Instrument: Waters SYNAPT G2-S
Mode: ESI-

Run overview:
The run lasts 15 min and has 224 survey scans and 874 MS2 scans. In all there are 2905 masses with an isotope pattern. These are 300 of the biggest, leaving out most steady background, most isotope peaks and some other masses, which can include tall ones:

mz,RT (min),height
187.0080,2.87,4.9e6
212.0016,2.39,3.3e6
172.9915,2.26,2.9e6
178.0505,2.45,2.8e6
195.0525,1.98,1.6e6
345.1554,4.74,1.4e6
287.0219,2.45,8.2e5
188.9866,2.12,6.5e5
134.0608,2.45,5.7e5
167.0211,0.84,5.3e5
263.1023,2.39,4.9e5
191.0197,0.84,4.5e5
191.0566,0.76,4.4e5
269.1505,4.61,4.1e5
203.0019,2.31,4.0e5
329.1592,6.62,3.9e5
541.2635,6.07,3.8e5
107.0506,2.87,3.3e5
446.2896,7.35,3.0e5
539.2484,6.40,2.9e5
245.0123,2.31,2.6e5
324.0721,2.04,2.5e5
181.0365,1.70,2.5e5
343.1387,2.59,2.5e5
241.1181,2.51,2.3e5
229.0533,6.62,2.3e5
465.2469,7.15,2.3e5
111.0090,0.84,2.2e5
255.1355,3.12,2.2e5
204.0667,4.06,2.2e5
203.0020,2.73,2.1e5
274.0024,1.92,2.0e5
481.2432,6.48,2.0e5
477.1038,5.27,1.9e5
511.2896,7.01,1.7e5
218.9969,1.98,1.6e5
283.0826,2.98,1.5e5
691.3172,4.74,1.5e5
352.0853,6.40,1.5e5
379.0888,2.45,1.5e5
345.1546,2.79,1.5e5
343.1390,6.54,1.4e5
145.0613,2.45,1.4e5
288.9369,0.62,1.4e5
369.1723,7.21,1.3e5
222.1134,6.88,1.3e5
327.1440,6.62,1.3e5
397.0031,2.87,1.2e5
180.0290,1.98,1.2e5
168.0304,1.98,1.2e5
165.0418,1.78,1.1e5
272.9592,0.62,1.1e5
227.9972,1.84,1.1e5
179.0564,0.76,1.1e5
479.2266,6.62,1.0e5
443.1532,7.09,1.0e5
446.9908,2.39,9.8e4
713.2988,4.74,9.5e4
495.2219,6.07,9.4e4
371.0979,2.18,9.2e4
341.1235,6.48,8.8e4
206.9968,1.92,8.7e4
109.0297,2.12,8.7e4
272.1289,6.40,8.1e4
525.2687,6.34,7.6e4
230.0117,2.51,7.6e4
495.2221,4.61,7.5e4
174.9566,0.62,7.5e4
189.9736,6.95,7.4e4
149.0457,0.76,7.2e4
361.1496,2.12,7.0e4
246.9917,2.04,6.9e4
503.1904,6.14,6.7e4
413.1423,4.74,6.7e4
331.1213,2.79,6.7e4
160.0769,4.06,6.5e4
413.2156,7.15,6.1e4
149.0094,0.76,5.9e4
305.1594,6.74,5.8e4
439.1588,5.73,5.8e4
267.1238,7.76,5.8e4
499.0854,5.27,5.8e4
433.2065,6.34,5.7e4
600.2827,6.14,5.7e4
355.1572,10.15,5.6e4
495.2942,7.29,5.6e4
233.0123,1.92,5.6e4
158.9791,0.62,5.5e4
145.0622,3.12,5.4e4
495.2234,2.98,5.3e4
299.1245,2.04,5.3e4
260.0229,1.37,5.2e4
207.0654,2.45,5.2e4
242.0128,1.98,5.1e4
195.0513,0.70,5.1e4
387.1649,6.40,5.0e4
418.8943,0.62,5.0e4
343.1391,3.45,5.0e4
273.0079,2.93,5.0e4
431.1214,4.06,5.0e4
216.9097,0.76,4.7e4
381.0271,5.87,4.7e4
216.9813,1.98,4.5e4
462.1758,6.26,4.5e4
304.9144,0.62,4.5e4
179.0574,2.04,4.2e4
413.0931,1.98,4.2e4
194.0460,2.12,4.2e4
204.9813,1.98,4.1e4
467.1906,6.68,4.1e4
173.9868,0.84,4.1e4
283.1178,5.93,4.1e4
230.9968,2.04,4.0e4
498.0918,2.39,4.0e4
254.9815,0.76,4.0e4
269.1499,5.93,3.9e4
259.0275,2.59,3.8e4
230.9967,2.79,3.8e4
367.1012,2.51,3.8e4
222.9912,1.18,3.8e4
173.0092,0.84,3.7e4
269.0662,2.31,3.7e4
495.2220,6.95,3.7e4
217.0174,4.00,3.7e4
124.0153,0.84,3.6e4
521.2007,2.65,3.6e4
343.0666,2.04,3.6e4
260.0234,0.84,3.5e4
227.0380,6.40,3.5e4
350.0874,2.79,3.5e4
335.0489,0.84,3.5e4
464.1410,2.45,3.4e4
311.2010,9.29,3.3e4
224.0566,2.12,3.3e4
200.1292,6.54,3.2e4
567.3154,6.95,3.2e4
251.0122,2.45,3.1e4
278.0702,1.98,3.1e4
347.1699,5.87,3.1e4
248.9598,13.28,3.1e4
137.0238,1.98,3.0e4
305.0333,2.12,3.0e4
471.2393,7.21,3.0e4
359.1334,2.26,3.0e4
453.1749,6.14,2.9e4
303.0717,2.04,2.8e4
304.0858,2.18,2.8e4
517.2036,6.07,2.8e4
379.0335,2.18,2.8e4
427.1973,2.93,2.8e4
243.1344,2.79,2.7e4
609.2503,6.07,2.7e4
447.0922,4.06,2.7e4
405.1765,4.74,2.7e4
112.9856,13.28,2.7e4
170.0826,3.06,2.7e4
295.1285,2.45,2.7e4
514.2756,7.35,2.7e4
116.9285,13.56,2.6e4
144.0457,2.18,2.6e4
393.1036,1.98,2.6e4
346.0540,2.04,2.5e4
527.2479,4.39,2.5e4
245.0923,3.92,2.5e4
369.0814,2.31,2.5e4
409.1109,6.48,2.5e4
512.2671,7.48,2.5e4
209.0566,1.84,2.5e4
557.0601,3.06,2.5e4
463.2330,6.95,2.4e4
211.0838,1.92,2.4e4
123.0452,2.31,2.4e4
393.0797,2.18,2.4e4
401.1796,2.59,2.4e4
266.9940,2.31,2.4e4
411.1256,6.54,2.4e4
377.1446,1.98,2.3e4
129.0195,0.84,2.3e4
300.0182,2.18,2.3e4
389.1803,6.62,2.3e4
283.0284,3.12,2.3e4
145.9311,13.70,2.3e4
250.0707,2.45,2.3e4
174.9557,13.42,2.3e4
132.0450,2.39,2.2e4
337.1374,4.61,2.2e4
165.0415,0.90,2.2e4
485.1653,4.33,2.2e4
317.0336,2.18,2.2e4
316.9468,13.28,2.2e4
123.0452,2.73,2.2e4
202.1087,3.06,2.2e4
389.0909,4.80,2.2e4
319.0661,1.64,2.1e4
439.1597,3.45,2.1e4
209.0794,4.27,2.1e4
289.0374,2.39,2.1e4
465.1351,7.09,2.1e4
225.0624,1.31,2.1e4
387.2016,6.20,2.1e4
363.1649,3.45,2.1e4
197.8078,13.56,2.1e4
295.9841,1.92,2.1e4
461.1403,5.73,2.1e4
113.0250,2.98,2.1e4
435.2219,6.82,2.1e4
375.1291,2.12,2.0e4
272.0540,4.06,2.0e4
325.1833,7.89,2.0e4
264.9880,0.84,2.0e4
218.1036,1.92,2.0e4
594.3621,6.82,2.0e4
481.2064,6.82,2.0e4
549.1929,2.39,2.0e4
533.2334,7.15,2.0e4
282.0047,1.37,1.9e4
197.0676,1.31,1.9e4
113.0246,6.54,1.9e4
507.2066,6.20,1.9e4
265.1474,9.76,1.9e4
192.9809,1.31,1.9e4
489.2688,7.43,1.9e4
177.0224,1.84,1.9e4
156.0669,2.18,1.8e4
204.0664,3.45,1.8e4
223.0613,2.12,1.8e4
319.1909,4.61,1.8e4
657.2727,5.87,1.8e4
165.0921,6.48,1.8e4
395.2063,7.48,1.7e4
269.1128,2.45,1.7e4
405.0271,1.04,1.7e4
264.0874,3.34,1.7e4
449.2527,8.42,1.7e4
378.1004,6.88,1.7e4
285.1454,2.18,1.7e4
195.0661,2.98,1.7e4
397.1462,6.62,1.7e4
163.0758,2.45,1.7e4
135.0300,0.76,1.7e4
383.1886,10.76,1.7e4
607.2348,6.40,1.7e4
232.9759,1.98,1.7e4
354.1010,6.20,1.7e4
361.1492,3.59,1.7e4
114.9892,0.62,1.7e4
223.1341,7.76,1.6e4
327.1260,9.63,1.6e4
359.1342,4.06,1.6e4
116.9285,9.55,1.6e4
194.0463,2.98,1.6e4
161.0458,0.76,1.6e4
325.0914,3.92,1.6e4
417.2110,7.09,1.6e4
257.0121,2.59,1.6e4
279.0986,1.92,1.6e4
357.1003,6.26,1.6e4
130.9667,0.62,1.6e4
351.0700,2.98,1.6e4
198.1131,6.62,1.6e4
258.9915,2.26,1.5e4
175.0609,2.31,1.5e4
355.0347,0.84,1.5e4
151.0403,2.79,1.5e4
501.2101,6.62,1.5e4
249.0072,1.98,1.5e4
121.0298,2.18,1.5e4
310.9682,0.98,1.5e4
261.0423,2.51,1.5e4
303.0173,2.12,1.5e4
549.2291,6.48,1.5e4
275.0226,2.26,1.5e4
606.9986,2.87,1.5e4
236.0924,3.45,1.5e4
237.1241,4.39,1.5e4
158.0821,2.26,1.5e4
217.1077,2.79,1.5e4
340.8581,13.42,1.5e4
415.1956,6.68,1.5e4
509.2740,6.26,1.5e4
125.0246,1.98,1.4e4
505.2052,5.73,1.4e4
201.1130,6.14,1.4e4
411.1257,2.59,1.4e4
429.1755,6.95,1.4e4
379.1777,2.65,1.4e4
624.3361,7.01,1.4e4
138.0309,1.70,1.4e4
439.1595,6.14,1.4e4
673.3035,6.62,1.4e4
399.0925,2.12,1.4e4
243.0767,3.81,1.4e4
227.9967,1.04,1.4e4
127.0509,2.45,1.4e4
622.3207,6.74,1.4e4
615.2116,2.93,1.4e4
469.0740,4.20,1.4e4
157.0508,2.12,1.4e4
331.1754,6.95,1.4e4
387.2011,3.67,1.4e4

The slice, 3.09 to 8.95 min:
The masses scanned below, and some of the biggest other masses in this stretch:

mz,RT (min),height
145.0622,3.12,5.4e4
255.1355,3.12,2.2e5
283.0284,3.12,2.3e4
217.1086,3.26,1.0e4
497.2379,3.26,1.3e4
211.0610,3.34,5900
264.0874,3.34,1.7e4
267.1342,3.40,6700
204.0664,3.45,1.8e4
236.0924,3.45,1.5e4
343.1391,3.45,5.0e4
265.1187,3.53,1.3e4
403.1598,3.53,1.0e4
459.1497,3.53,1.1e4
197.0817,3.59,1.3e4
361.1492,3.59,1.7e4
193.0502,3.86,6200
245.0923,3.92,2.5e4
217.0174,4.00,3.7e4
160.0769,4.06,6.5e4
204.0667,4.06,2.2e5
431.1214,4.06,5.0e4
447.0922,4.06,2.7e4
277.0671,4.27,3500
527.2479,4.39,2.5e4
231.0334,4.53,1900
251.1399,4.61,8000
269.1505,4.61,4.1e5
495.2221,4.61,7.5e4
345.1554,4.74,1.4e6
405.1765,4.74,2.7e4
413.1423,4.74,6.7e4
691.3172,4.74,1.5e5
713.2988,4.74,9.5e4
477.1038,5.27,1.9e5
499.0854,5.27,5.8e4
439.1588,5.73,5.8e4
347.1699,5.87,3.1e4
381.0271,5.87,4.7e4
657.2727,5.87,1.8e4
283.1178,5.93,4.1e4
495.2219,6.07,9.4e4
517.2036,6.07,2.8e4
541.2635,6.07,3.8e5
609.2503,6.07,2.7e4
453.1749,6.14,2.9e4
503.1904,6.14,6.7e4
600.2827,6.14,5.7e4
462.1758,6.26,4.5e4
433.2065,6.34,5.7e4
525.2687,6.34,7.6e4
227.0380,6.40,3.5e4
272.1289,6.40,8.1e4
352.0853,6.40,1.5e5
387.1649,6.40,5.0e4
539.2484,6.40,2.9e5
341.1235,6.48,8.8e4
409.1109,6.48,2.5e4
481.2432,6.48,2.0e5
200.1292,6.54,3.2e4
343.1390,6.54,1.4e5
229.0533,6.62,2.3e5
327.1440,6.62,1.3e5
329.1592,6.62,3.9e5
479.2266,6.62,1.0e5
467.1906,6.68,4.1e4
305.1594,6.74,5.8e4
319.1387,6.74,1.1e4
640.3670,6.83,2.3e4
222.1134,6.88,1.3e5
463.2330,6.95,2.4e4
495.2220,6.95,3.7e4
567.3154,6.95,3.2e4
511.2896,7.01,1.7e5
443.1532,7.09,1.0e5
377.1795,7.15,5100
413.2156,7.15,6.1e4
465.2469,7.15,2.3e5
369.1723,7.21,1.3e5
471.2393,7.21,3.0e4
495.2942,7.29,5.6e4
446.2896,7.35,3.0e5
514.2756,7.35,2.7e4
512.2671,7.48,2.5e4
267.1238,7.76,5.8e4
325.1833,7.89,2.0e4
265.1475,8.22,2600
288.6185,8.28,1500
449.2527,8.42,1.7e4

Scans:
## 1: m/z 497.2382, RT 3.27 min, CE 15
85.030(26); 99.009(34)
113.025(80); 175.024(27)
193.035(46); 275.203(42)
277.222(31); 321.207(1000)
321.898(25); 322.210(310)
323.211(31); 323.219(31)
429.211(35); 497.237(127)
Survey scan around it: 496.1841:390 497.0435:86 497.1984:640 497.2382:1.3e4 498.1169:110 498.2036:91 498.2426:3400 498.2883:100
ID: Precursor loses C6H8O6 to 321.207. No confident formula. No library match.

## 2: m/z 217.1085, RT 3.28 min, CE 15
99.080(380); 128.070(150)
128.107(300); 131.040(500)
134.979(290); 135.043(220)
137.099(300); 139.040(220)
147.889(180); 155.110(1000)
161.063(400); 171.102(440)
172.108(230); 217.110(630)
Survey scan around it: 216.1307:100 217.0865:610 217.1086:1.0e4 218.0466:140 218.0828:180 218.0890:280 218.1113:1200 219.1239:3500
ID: Ion formula C10H17O5-; adduct and structure open. A better scan would help confirm this. Much of the strong signal is not assigned to this ion.

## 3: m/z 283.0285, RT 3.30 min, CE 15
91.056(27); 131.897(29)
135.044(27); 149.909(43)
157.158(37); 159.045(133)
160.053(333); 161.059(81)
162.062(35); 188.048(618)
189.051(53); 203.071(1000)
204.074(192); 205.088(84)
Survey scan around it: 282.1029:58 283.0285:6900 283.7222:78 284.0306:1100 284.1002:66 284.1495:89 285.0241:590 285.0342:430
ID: Tentative composition C12H11O6S-. A better scan would help confirm this.
Fragment ions:
  203.071 C12H11O3-
  159.045 C10H7O2-

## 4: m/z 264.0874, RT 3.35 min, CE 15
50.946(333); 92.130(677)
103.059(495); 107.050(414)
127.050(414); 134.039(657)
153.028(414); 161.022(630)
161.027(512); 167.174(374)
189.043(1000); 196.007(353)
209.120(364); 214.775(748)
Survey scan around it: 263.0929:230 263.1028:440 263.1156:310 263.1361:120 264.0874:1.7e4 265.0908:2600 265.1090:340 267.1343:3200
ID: Tentative composition C13H14NO5-. Much of the strong signal is not assigned to this ion.

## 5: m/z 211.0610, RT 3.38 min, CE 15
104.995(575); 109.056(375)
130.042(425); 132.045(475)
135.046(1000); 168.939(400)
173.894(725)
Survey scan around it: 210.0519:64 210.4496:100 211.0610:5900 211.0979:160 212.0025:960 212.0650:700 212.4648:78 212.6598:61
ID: Tentative composition C10H11O5-. Much of the strong signal is not assigned to this ion.

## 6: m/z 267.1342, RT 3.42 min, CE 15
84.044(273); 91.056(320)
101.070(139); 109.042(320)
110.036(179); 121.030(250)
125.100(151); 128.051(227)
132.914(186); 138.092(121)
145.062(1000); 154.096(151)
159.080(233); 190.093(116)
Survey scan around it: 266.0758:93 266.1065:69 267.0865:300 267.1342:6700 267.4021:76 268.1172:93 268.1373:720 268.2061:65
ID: Ion C13H19N2O4-, likely [M-H]- of C13H20N2O4; structure open. A better scan would help confirm this.
Fragment ions:
  145.062 C5H9N2O3-
  138.092 C8H12NO-
  128.051 C9H6N-
  121.030 C7H5O2-
  109.042 C5H5N2O-
  91.056 C7H7-
  84.044 C4H6NO-

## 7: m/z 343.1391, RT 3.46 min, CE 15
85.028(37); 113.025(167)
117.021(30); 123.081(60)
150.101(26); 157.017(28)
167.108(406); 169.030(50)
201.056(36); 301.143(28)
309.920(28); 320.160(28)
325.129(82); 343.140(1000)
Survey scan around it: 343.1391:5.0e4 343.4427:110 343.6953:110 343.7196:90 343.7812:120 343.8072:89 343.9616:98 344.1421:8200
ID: Ion C16H23O8-, likely [M-H]- of C16H24O8; structure open.
Fragment ions:
  343.140 precursor
  325.129 C16H21O7-
  167.108 C10H15O2-
  123.081 C8H11O-
  117.021 C4H5O4-
  113.025 C5H5O3-

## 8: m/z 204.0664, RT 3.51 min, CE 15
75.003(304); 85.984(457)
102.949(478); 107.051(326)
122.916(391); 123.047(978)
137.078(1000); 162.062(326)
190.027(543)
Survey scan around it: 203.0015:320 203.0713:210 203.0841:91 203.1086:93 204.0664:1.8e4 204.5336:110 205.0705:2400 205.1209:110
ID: Ion formula C11H10NO3-; adduct and structure open. A better scan would help confirm this. Much of the strong signal is not assigned to this ion.

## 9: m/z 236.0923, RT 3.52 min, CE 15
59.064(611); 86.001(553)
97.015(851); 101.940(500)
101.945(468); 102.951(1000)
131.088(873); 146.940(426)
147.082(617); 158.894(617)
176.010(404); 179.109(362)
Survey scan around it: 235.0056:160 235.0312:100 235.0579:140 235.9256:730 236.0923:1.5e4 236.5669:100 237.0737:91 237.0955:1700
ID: Tentative composition C12H14NO4-. A better scan would help confirm this. Much of the strong signal is not assigned to this ion.

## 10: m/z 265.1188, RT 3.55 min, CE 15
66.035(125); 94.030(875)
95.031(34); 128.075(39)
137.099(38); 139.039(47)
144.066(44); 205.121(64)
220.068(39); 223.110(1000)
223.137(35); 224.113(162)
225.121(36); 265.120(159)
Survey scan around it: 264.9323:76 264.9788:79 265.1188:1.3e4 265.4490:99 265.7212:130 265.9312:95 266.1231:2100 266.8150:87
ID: Ion C13H17N2O4-, likely [M-H]- of C13H18N2O4; structure open.
Fragment ions:
  265.120 precursor
  223.110 C11H15N2O3-
  144.066 C6H10NO3-
  139.039 C7H7O3-
  94.030 C5H4NO-
  66.035 C4H4N-
Structure candidates for C13H18N2O4 [M-H]-, most likely first:
  CC(=O)NC(CCCCn1cccc1C=O)C(=O)O (in silico): 0.19
  CC(=O)NC(CCCCn1ccccc1=O)C(=O)O (in silico): 0.03
  something else: 0.78

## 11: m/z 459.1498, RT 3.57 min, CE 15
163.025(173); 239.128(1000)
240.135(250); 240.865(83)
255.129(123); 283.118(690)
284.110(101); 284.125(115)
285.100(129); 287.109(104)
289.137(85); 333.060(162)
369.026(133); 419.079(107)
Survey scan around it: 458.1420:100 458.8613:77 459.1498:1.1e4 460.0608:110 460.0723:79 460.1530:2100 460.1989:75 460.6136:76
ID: Tentative composition C20H27O12-.
Fragment ions:
  285.100 C13H17O7-
  283.118 C14H19O6-
  239.128 C13H19O4-
  163.025 C5H7O6-

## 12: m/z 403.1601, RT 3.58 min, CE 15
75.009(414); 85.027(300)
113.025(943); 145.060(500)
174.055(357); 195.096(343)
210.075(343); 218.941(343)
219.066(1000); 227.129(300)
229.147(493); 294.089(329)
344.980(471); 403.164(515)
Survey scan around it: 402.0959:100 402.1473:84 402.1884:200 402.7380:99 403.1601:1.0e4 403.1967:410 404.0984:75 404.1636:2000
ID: Tentative composition C18H27O10-. This ion alone may not settle the call.

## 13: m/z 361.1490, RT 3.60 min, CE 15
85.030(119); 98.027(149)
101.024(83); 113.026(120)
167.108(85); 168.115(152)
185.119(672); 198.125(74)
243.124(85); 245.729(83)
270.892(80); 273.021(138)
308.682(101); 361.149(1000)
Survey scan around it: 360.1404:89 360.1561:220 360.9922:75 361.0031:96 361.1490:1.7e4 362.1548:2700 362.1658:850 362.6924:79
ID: Tentative composition C16H25O9-.
Fragment ions:
  361.149 precursor
  243.124 C12H19O5-
  185.119 C10H17O3-
  167.108 C10H15O2-
  113.026 C5H5O3-
  101.024 C4H5O3-
  85.030 C4H5O2-

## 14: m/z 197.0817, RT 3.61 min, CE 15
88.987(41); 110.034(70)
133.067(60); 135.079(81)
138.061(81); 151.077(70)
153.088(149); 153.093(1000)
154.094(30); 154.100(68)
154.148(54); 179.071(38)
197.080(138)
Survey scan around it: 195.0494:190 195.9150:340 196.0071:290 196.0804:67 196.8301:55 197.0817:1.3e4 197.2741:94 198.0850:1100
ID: Tentative composition C10H13O4-.
Fragment ions:
  153.093 C9H13O2-
  151.077 C9H11O2-
  133.067 C9H9O-
  88.987 C2HO4-

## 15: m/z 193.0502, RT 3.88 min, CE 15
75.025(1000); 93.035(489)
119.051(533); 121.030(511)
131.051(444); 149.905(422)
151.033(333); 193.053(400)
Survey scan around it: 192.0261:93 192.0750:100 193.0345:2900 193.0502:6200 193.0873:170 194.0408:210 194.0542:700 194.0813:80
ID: Ion formula C10H9O4-; adduct and structure open.
Fragment ions:
  131.051 C9H7O-
  121.030 C7H5O2-
  119.051 C8H7O-
  93.035 C6H5O-
Structure candidates for C10H10O4 [M-H]-, most likely first:
  Monoethyl phthalate, CCOC(=O)c1ccccc1C(=O)O: 0.08
  7-hydroxy-3-((S)-1-hydroxyethyl)isobenzofuran-1(3H)-one, CC(O)C1OC(=O)c2c(O)cccc21: 0.05
  something else: 0.87

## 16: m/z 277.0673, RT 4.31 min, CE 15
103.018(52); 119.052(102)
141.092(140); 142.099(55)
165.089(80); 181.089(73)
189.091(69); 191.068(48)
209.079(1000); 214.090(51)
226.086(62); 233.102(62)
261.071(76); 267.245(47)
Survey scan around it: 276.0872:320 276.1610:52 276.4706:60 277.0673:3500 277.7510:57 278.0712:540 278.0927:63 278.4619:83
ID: Formula candidates: C9H13N2O8- 0.36. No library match.

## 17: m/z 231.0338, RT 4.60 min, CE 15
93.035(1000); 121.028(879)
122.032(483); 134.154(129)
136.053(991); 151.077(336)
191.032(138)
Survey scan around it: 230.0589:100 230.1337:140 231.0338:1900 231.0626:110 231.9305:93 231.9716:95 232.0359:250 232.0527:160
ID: Ion C9H11O5S-, likely [M-H]- of C9H12O5S; structure open.
Fragment ions:
  151.077 C9H11O2-
  93.035 C6H5O-
Structure candidates for C9H12O5S [M-H]-, most likely first:
  (4-ethyl-2-methoxyphenyl)oxidanesulfonic acid, CCc1ccc(OS(=O)(=O)O)c(OC)c1: 0.45
  something else: 0.55

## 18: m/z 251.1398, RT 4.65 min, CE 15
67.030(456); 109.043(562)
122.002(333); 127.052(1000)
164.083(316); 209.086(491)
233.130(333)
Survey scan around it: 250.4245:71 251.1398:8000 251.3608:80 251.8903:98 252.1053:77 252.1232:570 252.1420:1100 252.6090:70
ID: Ion formula C13H19N2O3-; adduct and structure open. This ion alone may not settle the call.
Fragment ions:
  233.130 C13H17N2O2-
  127.052 C5H7N2O2-
  67.030 C3H3N2-

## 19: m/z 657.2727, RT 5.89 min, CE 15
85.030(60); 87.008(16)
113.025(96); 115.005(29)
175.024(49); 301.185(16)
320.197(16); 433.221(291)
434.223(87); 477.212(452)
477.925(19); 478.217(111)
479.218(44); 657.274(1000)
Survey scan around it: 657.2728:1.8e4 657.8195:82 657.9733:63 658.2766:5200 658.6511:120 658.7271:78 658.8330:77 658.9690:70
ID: Ion C31H45O15-, likely [M-H]- of C31H46O15; structure open.
Fragment ions:
  657.274 precursor
  477.212 C25H33O9-
  433.221 C24H33O7-
  175.024 C6H7O6-
  113.025 C5H5O3-
  85.030 C4H5O2-

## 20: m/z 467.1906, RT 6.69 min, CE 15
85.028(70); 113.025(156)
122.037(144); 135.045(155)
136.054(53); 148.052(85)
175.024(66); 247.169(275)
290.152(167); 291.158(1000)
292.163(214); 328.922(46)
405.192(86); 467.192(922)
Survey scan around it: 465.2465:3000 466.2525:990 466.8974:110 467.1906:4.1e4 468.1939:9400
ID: Ion C23H31O10-, likely [M-H]- of C23H32O10; structure open.
Fragment ions:
  467.192 precursor
  405.192 C22H29O7-
  291.158 C17H23O4-
  247.169 C16H23O2-
  175.024 C6H7O6-
  135.045 C8H7O2-
  113.025 C5H5O3-
  85.028 C4H5O2-

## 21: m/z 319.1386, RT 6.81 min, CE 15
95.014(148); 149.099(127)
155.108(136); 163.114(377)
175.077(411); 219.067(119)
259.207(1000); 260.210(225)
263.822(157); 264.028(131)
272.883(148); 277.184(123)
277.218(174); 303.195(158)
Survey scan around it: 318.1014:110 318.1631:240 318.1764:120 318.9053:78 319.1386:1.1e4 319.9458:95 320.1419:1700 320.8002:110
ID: No confident formula. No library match.

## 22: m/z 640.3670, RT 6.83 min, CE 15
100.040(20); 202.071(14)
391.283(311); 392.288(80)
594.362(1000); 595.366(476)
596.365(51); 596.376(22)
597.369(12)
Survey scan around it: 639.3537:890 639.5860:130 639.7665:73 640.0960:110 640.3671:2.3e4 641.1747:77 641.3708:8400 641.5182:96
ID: Ion formula C33H54NO11-; adduct and structure open.
Fragment ions:
  594.362 C32H52NO9-
  391.283 C24H39O4-

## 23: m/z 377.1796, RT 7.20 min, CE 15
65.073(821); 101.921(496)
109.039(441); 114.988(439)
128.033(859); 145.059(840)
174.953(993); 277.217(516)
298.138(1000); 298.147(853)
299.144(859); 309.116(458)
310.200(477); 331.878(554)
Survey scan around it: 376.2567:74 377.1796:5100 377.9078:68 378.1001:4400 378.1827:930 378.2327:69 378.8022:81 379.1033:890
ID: Tentative composition C17H29O9-. This ion alone may not settle the call. Much of the strong signal is not assigned to this ion.

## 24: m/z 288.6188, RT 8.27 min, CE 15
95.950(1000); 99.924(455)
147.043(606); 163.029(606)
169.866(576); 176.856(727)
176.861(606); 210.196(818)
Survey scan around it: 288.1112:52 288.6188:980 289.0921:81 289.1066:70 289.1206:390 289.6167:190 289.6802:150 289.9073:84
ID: Likely multiply charged ion. This ion alone may not settle the call. The spectrum may be mixed.

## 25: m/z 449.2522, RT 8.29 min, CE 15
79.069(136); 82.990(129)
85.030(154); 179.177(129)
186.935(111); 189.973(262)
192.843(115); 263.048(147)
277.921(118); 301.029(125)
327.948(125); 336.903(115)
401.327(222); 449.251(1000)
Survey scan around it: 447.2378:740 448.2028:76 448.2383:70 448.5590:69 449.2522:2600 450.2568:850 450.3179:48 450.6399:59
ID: Tentative composition C25H37O7-. A better scan would help confirm this. Much of the strong signal is not assigned to this ion.

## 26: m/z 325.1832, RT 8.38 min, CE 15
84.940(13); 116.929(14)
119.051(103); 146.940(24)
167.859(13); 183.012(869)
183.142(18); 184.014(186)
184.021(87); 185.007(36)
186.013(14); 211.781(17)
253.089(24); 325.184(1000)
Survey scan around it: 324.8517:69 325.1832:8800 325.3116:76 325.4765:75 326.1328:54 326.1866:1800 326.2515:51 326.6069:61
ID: Ion C18H29O3S-, likely [M-H]- of C18H30O3S; structure open. A better scan would help confirm this.
Fragment ions:
  325.184 precursor
  183.012 C8H7O3S-
  119.051 C8H7O-
Structure candidates for C18H30O3S [M-H]-, most likely first:
  4-dodecan-2-ylbenzenesulfonic acid, CCCCCCCCCCC(C)c1ccc(S(=O)(=O)O)cc1: 0.16
  4-dodecan-3-ylbenzenesulfonic acid, CCCCCCCCCC(CC)c1ccc(S(=O)(=O)O)cc1: 0.11
  4-dodecan-4-ylbenzenesulfonic acid, CCCCCCCCC(CCC)c1ccc(S(=O)(=O)O)cc1: 0.05
  4-dodecan-5-ylbenzenesulfonic acid, CCCCCCCC(CCCC)c1ccc(S(=O)(=O)O)cc1: 0.03
  something else: 0.65

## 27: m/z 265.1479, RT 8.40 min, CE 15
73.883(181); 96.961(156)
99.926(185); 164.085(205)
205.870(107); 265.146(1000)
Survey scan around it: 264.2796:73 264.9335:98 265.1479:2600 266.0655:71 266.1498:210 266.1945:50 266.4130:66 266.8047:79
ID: Tentative composition C12H25O4S-. A better scan would help confirm this.

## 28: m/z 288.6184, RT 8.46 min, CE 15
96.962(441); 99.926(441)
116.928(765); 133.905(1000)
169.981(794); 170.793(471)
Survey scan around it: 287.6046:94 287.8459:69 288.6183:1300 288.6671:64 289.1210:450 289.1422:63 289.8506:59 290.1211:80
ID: Likely multiply charged ion. This ion alone may not settle the call.

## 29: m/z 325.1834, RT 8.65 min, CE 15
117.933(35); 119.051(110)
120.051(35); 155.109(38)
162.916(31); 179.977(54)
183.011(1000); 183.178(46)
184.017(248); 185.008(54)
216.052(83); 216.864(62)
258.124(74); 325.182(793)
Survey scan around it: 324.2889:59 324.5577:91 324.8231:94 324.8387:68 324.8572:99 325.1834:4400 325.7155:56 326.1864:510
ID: Tentatively Dodecylbenzenesulfonic acid, CCCCCCCCCCCCc1ccc(S(=O)(=O)O)cc1 or a related isomer (C18H30O3S, [M-H]-). A better scan would help confirm this.
Fragment ions:
  325.182 precursor
  183.011 C8H7O3S-
  119.051 C8H7O-
Structure candidates for C18H30O3S [M-H]-, most likely first:
  Dodecylbenzenesulfonic acid, CCCCCCCCCCCCc1ccc(S(=O)(=O)O)cc1: 0.36
  4-dodecan-3-ylbenzenesulfonic acid, CCCCCCCCCC(CC)c1ccc(S(=O)(=O)O)cc1: 0.09
  something else: 0.55

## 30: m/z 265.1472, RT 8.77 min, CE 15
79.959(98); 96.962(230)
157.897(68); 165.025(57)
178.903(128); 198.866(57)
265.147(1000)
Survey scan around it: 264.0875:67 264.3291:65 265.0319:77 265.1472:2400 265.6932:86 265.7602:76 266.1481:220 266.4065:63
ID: Ion C12H25O4S-, likely [M-H]- of C12H26O4S; structure open.

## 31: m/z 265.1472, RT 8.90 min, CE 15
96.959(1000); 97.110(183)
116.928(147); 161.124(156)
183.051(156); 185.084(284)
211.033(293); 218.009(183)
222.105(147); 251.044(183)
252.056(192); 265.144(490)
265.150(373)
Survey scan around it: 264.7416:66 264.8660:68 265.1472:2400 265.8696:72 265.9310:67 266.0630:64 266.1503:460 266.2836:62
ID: Ion formula C12H25O4S-; adduct and structure open. A better scan would help confirm this.

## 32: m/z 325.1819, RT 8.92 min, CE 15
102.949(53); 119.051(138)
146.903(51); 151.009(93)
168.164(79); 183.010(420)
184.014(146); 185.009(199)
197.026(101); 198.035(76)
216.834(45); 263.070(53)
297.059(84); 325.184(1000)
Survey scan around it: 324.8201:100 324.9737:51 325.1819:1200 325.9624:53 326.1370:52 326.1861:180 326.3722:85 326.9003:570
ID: Ion formula C18H29O3S-; adduct and structure open. A better scan would help confirm this.

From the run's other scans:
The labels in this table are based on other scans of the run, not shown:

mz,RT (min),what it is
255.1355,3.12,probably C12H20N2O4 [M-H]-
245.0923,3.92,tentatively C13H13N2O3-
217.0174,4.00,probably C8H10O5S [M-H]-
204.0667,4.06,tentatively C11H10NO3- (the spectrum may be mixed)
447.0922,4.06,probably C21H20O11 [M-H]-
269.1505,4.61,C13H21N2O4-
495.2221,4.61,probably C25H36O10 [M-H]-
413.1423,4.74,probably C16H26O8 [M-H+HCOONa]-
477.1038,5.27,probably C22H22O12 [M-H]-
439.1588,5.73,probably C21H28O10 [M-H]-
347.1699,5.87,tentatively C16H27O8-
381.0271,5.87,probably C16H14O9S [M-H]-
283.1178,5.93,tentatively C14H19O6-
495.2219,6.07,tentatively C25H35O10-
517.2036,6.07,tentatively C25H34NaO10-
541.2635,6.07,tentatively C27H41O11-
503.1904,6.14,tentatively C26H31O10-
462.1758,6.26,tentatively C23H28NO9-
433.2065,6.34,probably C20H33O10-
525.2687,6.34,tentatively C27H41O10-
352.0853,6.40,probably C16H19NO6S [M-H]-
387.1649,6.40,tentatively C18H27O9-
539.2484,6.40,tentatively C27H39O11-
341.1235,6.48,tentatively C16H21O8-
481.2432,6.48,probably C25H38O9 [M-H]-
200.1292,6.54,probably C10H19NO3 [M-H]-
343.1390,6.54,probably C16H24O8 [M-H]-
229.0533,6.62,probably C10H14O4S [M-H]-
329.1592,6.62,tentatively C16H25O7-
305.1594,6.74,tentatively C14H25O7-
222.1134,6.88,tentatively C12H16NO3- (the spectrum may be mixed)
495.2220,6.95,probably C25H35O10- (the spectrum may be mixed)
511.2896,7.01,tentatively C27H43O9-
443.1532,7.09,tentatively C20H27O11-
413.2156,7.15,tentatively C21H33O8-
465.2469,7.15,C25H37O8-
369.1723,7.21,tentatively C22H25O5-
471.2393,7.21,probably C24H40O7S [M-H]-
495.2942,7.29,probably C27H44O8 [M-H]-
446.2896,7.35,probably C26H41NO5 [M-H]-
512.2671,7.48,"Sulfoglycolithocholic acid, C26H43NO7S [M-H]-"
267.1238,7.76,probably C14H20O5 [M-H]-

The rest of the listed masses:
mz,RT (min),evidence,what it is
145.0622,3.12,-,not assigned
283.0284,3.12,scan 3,tentatively C12H11O6S-
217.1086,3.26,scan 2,probably C10H17O5- (the spectrum may be mixed)
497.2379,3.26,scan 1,not assigned
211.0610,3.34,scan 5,tentatively C10H11O5- (the spectrum may be mixed)
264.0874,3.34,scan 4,tentatively C13H14NO5- (the spectrum may be mixed)
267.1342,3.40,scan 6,probably C13H20N2O4 [M-H]-
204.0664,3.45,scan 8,probably C11H10NO3- (the spectrum may be mixed)
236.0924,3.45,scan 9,tentatively C12H14NO4- (the spectrum may be mixed)
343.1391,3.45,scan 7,probably C16H24O8 [M-H]-
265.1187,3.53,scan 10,probably C13H18N2O4 [M-H]-
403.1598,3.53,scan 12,tentatively C18H27O10-
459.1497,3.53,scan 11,tentatively C20H27O12-
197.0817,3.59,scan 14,tentatively C10H13O4-
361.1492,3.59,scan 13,tentatively C16H25O9-
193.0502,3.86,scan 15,C10H9O4-
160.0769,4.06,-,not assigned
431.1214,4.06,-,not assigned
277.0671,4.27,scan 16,not assigned
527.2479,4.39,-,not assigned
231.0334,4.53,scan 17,probably C9H12O5S [M-H]-
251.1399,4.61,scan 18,probably C13H19N2O3-
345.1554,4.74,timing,probably [M-H]- of the molecule that gives 413.1423 (C16H26O8)
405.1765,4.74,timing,probably [M+CH3COO]- of the molecule that gives 413.1423 (C16H26O8)
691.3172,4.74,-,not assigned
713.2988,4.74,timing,probably [2M+Na-2H]- of the molecule that gives 413.1423 (C16H26O8)
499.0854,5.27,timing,probably [M+Na-2H]- of the molecule that gives 477.1038 (C22H22O12)
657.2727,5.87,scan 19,probably C31H46O15 [M-H]-
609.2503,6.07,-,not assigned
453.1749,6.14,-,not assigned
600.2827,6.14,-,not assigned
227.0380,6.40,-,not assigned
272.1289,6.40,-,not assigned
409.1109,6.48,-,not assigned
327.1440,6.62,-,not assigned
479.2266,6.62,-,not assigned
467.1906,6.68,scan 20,probably C23H32O10 [M-H]-
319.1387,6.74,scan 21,not assigned
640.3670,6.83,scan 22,C33H54NO11-
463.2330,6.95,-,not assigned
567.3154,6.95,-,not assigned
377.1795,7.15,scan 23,tentatively C17H29O9- (the spectrum may be mixed)
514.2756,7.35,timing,probably [M-H+HCOONa]- of the molecule that gives 446.2896 (C26H41NO5)
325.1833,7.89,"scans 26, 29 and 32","tentatively Dodecylbenzenesulfonic acid or an isomer, C18H30O3S [M-H]-, usually a lab contaminant"
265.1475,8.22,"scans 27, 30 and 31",probably C12H26O4S [M-H]-
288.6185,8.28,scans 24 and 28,probably a multiply charged ion
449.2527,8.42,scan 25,tentatively C25H37O7- (the spectrum may be mixed)

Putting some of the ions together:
- At 4.74 min, 4 masses probably come from one molecule, C16H26O8: 413.1423 [M-H+HCOONa]-, 345.1554 [M-H]-, 405.1765 [M+CH3COO]- and 713.2988 [2M+Na-2H]-.
- At 5.27 min, 2 masses probably come from one molecule, C22H22O12: 477.1038 [M-H]- and 499.0854 [M+Na-2H]-.
- At 7.35 min, 2 masses probably come from one molecule, C26H41NO5: 446.2896 [M-H]- and 514.2756 [M-H+HCOONa]-.